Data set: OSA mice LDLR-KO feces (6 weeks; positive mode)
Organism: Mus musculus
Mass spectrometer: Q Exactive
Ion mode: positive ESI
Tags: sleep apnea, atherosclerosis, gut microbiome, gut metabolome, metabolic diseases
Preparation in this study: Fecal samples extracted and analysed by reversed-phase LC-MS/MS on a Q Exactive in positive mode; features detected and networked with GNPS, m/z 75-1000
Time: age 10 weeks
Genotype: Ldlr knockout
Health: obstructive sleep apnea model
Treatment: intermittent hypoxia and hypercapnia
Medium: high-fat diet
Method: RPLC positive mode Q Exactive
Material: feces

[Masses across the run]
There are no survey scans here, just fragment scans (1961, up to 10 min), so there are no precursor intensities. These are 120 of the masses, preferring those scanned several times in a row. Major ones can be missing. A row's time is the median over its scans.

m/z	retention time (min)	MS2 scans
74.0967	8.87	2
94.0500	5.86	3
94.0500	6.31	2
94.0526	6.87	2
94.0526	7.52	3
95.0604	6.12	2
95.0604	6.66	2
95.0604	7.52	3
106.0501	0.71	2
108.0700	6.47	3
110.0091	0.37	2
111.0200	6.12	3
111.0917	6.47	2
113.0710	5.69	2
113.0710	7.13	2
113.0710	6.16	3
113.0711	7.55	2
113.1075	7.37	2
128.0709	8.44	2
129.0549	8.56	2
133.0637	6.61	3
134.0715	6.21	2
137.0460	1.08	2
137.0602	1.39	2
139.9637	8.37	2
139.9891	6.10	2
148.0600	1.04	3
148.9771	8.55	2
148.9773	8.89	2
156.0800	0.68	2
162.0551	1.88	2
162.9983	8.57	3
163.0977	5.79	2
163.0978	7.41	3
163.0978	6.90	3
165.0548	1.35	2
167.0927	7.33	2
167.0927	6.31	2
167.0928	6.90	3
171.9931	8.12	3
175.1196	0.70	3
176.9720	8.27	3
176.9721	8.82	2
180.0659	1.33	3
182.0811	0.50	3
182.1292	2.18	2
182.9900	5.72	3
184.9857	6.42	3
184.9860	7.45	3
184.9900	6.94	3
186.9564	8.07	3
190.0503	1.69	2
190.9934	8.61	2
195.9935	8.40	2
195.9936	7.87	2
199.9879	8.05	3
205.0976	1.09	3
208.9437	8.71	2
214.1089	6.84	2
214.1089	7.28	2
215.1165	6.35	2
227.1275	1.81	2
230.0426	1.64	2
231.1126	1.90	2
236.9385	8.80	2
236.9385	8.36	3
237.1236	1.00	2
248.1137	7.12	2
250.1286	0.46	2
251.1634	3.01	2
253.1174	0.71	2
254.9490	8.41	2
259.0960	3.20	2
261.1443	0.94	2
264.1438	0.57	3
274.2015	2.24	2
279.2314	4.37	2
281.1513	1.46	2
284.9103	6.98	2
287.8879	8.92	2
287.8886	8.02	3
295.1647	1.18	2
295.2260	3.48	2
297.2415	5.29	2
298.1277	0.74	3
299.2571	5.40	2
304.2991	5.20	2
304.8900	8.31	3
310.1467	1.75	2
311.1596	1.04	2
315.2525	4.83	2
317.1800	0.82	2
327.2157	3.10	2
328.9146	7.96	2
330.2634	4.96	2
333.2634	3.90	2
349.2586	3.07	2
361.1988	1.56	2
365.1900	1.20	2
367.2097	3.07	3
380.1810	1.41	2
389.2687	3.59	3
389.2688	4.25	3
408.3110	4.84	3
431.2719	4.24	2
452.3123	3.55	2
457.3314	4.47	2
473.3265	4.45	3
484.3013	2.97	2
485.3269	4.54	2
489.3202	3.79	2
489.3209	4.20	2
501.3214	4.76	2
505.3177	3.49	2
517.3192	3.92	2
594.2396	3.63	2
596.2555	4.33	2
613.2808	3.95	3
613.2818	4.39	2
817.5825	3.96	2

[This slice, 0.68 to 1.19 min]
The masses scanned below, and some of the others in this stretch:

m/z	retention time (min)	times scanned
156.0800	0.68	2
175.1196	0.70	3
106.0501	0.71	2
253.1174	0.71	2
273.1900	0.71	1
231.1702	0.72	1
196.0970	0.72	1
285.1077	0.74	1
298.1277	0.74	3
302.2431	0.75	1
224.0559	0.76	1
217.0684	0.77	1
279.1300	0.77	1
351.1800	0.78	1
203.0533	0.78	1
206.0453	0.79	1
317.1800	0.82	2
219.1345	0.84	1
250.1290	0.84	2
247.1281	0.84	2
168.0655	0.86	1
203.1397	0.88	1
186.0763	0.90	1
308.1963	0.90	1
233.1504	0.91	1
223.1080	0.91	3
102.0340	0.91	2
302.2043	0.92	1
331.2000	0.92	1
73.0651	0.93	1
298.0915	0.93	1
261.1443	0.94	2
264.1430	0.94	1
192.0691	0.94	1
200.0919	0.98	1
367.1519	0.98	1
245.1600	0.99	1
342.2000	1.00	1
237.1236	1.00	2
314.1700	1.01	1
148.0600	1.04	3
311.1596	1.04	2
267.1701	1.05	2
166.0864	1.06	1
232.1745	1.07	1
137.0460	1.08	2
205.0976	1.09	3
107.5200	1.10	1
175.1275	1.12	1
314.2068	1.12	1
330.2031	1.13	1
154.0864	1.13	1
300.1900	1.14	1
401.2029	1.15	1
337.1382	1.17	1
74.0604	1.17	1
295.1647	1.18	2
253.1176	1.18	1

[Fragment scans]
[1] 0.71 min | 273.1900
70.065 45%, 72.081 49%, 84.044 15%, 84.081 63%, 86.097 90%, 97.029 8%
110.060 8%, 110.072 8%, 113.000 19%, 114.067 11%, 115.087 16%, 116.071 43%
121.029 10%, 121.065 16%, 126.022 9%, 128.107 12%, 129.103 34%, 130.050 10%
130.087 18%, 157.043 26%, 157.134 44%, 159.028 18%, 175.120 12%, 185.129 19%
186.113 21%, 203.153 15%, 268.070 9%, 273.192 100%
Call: Fragments: 86.097 C5H12N+, 84.081 C5H10N+, 72.081 C4H10N+. Ion formula probably C12H25N4O3+.

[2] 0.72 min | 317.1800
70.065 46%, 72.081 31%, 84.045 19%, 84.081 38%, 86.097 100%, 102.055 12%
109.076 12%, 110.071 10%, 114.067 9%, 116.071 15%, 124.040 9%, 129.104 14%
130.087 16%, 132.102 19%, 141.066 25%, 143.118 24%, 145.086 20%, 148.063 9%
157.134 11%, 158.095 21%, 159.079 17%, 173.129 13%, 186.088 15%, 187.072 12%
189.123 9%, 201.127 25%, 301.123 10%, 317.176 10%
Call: Fragment formulas: 86.097 C5H12N+, 84.081 C5H10N+, 72.081 C4H10N+, 70.065 C4H8N+. Likely formula C13H24N4O5 ([M+H]+, ion C13H25N4O5+).
Structure candidates for C13H24N4O5 [M+H]+, most likely first: 0.09 Gln-Gly-Ile, CCC(C)C(NC(=O)CNC(=O)C(N)CCC(N)=O)C(=O)O | 0.05 Gln-Gly-Leu, CC(C)CC(NC(=O)CNC(=O)C(N)CCC(N)=O)C(=O)O | 0.86 not listed

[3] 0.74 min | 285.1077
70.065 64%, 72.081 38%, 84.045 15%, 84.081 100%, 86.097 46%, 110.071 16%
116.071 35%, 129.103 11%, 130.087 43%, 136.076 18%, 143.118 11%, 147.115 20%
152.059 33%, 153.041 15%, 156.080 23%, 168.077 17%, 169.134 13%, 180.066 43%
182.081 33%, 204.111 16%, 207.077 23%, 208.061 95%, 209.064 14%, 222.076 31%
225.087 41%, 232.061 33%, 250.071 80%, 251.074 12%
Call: Precursor loses H2O + NH3 to 250.071, C2H4O2 to 225.087. Fragment formulas: 250.071 C12H12NO5+, 208.061 C10H10NO4+, 84.081 C5H10N+, 70.065 C4H8N+. Ion formula probably C12H17N2O6+.

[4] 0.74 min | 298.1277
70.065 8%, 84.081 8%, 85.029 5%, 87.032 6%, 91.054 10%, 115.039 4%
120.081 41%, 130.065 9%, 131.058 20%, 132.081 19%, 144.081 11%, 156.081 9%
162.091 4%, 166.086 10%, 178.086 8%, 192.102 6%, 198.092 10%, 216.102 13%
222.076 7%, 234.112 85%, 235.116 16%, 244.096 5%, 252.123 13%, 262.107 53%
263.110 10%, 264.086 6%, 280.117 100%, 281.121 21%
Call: Peaks explained: 280.117 C14H18NO5+, 262.107 C14H16NO4+, 234.112 C13H16NO3+, 120.081 C8H10N+. Level 3: related to the [M+H]+ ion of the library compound, O=CC(NC(Cc1ccccc1)C(=O)O)C(O)C(O)C(O)CO, with -CH2O (-30.0106 Da). Ion C14H20NO6+, neutral C14H19NO6. Treat the relationship as a lead only.

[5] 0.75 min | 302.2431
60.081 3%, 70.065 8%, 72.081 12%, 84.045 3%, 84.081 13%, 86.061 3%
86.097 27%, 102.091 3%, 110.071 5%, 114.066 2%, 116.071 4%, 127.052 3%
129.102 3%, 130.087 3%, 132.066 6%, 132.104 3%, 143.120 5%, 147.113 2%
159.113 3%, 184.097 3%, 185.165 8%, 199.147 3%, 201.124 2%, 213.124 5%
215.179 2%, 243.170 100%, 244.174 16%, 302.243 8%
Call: Precursor loses C3H9N to 243.170. By mass alone: 132.066 C5H10NO3+, 86.097 C5H12N+, 84.081 C5H10N+, 72.081 C4H10N+, 70.065 C4H8N+. Often a marker: 86.097 (leucine or isoleucine immonium); isomers are possible. Tentative formulas, best first: C15H32N3O3+ 0.16.

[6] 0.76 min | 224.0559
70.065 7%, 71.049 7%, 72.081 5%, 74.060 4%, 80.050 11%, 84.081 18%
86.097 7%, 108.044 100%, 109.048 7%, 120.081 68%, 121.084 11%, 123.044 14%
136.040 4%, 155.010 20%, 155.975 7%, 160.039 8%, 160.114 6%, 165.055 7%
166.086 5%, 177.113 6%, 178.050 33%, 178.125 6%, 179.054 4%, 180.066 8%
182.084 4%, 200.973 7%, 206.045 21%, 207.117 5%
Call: Likely formula C10H9NO5 ([M+H]+, ion C10H10NO5+).
Structure candidates for C10H9NO5 [M+H]+, most likely first: 0.09 O=Cc1ccc2n1C(CC(=O)O)C(=O)OC2 (in silico) | 0.04 O=C1C=CC(=NC(CC(=O)O)C(=O)O)C=C1 (in silico) | 0.87 not listed

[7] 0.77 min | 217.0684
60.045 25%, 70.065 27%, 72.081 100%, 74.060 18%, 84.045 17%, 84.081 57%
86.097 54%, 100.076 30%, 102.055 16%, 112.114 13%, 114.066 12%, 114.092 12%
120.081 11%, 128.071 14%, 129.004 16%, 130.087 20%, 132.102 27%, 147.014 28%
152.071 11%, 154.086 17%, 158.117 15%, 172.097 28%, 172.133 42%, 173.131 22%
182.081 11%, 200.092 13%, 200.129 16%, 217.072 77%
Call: By mass alone: 84.045 C4H6NO+, 74.060 C3H8NO+, 70.065 C4H8N+, 60.045 C2H6NO+. Often a marker: 84.045 (glutamate or glutamine fragment), 70.065 (proline immonium); isomers are possible.

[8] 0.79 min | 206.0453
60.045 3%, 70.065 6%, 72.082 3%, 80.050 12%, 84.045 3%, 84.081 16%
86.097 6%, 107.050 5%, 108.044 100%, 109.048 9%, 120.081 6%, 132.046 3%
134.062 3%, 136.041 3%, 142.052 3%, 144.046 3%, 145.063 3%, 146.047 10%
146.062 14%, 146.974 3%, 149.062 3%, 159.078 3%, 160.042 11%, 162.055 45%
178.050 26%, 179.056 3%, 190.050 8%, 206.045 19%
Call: Comes out with scan 6, and the two masses fit one molecule, C10H9NO5, as [M+H]+ there and [M+H-H2O]+ here. That would make the ion C10H8NO4+.

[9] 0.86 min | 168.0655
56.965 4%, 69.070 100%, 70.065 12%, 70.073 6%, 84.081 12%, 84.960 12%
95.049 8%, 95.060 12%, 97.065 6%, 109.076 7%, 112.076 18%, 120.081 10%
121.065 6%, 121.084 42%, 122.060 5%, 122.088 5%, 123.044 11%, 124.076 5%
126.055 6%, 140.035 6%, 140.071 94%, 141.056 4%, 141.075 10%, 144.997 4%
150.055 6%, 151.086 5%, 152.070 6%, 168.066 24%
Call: Peaks explained: 140.071 C7H10NO2+, 112.076 C6H10NO+, 84.081 C5H10N+, 69.070 C5H9+. Ion formula C8H10NO3+; adduct and structure open.

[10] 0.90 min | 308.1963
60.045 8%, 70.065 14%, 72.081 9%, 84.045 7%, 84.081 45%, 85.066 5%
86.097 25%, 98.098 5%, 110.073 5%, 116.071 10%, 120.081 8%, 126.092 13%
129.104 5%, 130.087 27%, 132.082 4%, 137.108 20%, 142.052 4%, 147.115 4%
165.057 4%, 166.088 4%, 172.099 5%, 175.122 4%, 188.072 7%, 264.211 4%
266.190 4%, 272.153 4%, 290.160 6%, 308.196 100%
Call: Ion formula probably C16H26N3O3+. This ion alone may not settle the call.

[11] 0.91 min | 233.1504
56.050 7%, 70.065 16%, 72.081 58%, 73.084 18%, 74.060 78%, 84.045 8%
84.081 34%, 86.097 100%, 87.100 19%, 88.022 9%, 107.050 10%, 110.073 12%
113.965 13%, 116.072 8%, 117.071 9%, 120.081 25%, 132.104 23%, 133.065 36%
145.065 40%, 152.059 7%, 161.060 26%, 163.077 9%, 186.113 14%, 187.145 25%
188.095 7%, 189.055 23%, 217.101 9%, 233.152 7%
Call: Assigned product ions: 86.097 C5H12N+, 74.060 C3H8NO+. Likely formula C10H20N2O4 ([M+H]+, ion C10H21N2O4+). Likely class: Carboxylic acids and derivatives.
Structure candidates for C10H20N2O4 [M+H]+, most likely first: 0.14 Threonylleucine, CC(C)CC(NC(=O)C(N)C(C)O)C(=O)O | 0.06 2-[(3-amino-2-hydroxybutanoyl)amino]-4-methylpentanoic acid, CC(C)CC(NC(=O)C(O)C(C)N)C(=O)O | 0.80 not listed

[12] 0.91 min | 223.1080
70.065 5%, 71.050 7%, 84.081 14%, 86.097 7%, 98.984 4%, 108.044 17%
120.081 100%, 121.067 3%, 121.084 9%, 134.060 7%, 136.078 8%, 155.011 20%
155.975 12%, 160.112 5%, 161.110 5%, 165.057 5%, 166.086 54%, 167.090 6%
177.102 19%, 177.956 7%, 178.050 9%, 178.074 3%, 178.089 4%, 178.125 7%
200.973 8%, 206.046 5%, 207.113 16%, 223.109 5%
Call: Peaks explained: 177.102 C10H13N2O+, 166.086 C9H12NO2+, 120.081 C8H10N+. C11H14N2O3, [M+H]+: Glycyl-L-phenylalanine or an isomer (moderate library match). NCC(=O)NC(Cc1ccccc1)C(=O)O. (Organic acids and derivatives / Carboxylic acids and derivatives)

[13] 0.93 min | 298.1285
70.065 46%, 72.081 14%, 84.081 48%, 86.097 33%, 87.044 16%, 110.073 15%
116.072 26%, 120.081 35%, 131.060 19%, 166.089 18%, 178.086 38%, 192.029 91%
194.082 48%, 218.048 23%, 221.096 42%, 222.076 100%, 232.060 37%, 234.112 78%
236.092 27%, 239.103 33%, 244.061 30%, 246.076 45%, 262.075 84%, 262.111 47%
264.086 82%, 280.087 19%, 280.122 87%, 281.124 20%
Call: Peaks explained: 264.086 C13H14NO5+, 234.112 C13H16NO3+, 222.076 C11H12NO4+, 194.082 C10H12NO3+, 84.081 C5H10N+, 70.065 C4H8N+. Likely formula C14H19NO6 ([M+H]+, ion C14H20NO6+).

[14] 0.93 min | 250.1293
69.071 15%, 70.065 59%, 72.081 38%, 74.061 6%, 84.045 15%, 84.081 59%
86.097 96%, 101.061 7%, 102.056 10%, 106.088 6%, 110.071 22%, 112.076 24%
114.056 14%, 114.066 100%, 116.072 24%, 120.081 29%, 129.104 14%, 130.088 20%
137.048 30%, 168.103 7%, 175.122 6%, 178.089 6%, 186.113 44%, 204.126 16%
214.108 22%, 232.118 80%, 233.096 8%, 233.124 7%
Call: Assigned ions: 232.118 C10H18NO5+, 86.097 C5H12N+. Likely formula C10H19NO6 ([M+H]+, ion C10H20NO6+).
Structure candidates for C10H19NO6 [M+H]+, most likely first: 0.11 Conagenin, CC(O)C(C)C(O)C(=O)NC(C)(CO)C(=O)O | 0.89 not listed

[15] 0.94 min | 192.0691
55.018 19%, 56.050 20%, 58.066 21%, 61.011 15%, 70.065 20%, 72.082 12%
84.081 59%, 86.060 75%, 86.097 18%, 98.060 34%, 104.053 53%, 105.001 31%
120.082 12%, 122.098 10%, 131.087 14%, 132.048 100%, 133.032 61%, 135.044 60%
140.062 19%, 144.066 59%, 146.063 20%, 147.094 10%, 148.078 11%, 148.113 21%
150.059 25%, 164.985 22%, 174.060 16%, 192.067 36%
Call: Fragments: 133.032 C5H9O2S+, 132.048 C5H10NOS+, 86.060 C4H8NO+, 84.081 C5H10N+. Ion formula C7H14NO3S+; adduct and structure open.

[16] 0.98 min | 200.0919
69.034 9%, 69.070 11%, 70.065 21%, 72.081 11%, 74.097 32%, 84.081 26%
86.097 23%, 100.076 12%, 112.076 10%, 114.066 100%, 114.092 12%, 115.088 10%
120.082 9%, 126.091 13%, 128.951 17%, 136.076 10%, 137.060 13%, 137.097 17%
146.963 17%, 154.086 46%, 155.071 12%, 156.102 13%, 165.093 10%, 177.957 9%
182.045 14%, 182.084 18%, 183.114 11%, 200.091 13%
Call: Peaks explained: 154.086 C8H12NO2+, 86.097 C5H12N+, 84.081 C5H10N+. Ion formula C9H14NO4+; adduct and structure open.

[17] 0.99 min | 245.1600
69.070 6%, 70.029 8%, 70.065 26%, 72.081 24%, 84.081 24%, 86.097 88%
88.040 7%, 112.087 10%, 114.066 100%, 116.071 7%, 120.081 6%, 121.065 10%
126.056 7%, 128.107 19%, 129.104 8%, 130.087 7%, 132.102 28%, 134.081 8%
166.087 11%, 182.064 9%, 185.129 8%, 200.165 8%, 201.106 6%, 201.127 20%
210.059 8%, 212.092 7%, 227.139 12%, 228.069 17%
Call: By mass alone: 134.081 C5H12NO3+, 86.097 C5H12N+, 84.081 C5H10N+, 72.081 C4H10N+, 70.065 C4H8N+. Often a marker: 86.097 (leucine or isoleucine immonium), 84.081 (lysine or pipecolate immonium), 70.065 (proline immonium); isomers are possible. Tentative formulas, best first: C10H21N4O3+ 0.16.

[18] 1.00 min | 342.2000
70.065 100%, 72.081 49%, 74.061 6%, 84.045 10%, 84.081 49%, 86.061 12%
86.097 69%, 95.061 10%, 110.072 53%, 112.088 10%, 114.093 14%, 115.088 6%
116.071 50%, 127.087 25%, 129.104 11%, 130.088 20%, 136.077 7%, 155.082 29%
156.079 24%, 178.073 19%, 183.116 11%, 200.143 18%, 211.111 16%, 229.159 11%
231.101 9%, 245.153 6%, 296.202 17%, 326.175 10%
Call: By mass alone: 116.071 C5H10NO2+, 86.097 C5H12N+, 84.081 C5H10N+, 72.081 C4H10N+, 70.065 C4H8N+. Often a marker: 86.097 (leucine or isoleucine immonium), 84.081 (lysine or pipecolate immonium), 70.065 (proline immonium); isomers are possible.

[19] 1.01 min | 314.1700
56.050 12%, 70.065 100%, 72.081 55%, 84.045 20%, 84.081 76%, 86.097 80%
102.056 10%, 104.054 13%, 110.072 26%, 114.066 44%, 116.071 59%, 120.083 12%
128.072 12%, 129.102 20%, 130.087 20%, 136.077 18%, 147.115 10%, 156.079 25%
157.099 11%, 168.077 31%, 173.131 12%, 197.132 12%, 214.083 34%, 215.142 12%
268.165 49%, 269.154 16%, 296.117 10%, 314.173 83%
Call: Precursor loses CH2O2 to 268.165. Ion formula probably C14H24N3O5+. This ion alone may not settle the call.

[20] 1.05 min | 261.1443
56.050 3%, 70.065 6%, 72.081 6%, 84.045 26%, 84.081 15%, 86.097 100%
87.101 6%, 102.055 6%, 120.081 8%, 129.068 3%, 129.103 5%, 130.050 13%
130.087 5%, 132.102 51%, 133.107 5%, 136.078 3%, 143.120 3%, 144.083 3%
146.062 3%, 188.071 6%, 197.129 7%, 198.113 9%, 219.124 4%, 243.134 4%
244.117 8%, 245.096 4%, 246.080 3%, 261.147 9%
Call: The precursor loses C5H7NO3 (pyroglutamic acid) to 132.102. Marker ions: 86.097 leucine/isoleucine immonium. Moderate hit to gamma-Glutamylleucine, CC(C)CC(NC(=O)CCC(N)C(=O)O)C(=O)O; C11H20N2O5 as [M+H]+. The formula is firmer than the structure. Compound class: Organic acids and derivatives > Carboxylic acids and derivatives.

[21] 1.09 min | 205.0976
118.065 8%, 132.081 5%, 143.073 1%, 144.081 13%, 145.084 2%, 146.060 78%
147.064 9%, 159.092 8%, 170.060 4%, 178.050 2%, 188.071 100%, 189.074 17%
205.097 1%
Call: Assigned product ions: 188.071 C11H10NO2+, 159.092 C10H11N2+, 146.060 C9H8NO+, 144.081 C10H10N+. C11H12N2O2, seen as [M+H]+. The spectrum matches Tryptophan, NC(Cc1c[nH]c2ccccc12)C(=O)O (MSI level 2). Could also be O=C(O)CNCc1c[nH]c2ccccc12. Compound class: Organoheterocyclic compounds / Indoles and derivatives.

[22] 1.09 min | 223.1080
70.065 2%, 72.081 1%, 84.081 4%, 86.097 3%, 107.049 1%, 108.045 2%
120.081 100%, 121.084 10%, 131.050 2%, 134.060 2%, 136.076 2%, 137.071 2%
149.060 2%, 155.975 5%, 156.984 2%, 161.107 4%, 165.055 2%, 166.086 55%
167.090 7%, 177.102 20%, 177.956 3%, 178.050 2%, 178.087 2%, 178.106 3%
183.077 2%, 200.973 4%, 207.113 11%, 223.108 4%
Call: Peaks explained: 177.102 C10H13N2O+, 166.086 C9H12NO2+, 120.081 C8H10N+, 108.045 C6H6NO+, 86.097 C5H12N+, 84.081 C5H10N+. [M+H]+ of Glycyl-L-phenylalanine (C11H14N2O3); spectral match. NCC(=O)NC(Cc1ccccc1)C(=O)O. (Organic acids and derivatives > Carboxylic acids and derivatives)

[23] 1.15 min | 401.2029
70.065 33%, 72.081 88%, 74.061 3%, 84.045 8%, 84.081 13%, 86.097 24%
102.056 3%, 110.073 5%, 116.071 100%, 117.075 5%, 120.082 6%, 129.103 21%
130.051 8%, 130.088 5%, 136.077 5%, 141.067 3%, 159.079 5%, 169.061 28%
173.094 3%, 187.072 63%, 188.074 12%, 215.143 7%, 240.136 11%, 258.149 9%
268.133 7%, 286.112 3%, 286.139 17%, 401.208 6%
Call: Likely formula C17H28N4O7 ([M+H]+, ion C17H29N4O7+).
Structure candidates for C17H28N4O7 [M+H]+, most likely first: 0.16 CC(C)C(NC(=O)CNC(=O)C(N)CCC(=O)O)C(=O)N1CCCC1C(=O)O (in silico) | 0.84 not listed

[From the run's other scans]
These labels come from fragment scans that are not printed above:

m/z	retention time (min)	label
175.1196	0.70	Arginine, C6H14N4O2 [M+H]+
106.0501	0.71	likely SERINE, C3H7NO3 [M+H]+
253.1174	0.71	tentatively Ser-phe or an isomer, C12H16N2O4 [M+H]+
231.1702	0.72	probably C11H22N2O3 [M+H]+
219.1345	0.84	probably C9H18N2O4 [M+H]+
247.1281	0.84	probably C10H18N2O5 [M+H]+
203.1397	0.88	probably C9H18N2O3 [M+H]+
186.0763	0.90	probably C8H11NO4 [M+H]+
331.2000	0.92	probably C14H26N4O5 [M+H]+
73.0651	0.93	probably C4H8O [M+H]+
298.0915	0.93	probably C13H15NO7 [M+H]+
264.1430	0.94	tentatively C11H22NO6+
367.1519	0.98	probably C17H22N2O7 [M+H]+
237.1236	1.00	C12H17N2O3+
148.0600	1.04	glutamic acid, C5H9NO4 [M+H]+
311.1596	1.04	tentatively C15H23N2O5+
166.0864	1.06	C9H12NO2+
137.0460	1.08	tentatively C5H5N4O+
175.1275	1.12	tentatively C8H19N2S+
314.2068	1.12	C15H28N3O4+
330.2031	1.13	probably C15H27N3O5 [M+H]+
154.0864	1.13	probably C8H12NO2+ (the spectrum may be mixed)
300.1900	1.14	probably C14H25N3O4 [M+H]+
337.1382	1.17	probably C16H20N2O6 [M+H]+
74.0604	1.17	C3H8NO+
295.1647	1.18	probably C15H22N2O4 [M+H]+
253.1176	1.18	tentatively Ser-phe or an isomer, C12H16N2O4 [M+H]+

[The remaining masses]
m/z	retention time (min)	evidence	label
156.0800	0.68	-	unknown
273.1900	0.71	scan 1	tentatively C12H25N4O3+
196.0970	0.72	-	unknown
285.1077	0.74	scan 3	tentatively C12H17N2O6+
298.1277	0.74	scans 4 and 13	probably C14H19NO6 [M+H]+
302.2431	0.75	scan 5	unknown
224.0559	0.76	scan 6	probably C10H9NO5 [M+H]+
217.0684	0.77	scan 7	unknown
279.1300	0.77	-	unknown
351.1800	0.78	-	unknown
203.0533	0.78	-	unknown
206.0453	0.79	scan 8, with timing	probably [M+H-H2O]+ of the molecule that gives 224.0559 (C10H9NO5)
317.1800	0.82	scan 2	probably C13H24N4O5 [M+H]+
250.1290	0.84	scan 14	probably C10H19NO6 [M+H]+
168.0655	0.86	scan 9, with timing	probably [M+H-H2O]+ of the molecule that gives 186.0763 (C8H11NO4)
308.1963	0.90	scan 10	tentatively C16H26N3O3+
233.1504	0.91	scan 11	probably C10H20N2O4 [M+H]+
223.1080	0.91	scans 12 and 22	putatively Glycyl-L-phenylalanine, C11H14N2O3 [M+H]+
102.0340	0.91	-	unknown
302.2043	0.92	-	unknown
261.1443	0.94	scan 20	tentatively gamma-Glutamylleucine or an isomer, C11H20N2O5 [M+H]+
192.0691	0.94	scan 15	C7H14NO3S+
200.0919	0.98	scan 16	C9H14NO4+
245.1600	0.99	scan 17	unknown
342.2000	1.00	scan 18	unknown
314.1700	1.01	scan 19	tentatively C14H24N3O5+
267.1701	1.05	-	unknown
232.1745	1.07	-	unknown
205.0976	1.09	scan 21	putatively Tryptophan or an isomer, C11H12N2O2 [M+H]+
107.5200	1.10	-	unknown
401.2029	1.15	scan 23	probably C17H28N4O7 [M+H]+

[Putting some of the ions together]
- At 0.76 min, 2 masses probably come from one molecule, C10H9NO5: 224.0559 [M+H]+ and 206.0453 [M+H-H2O]+.
- At 0.90 min, 2 masses probably come from one molecule, C8H11NO4: 186.0763 [M+H]+ and 168.0655 [M+H-H2O]+.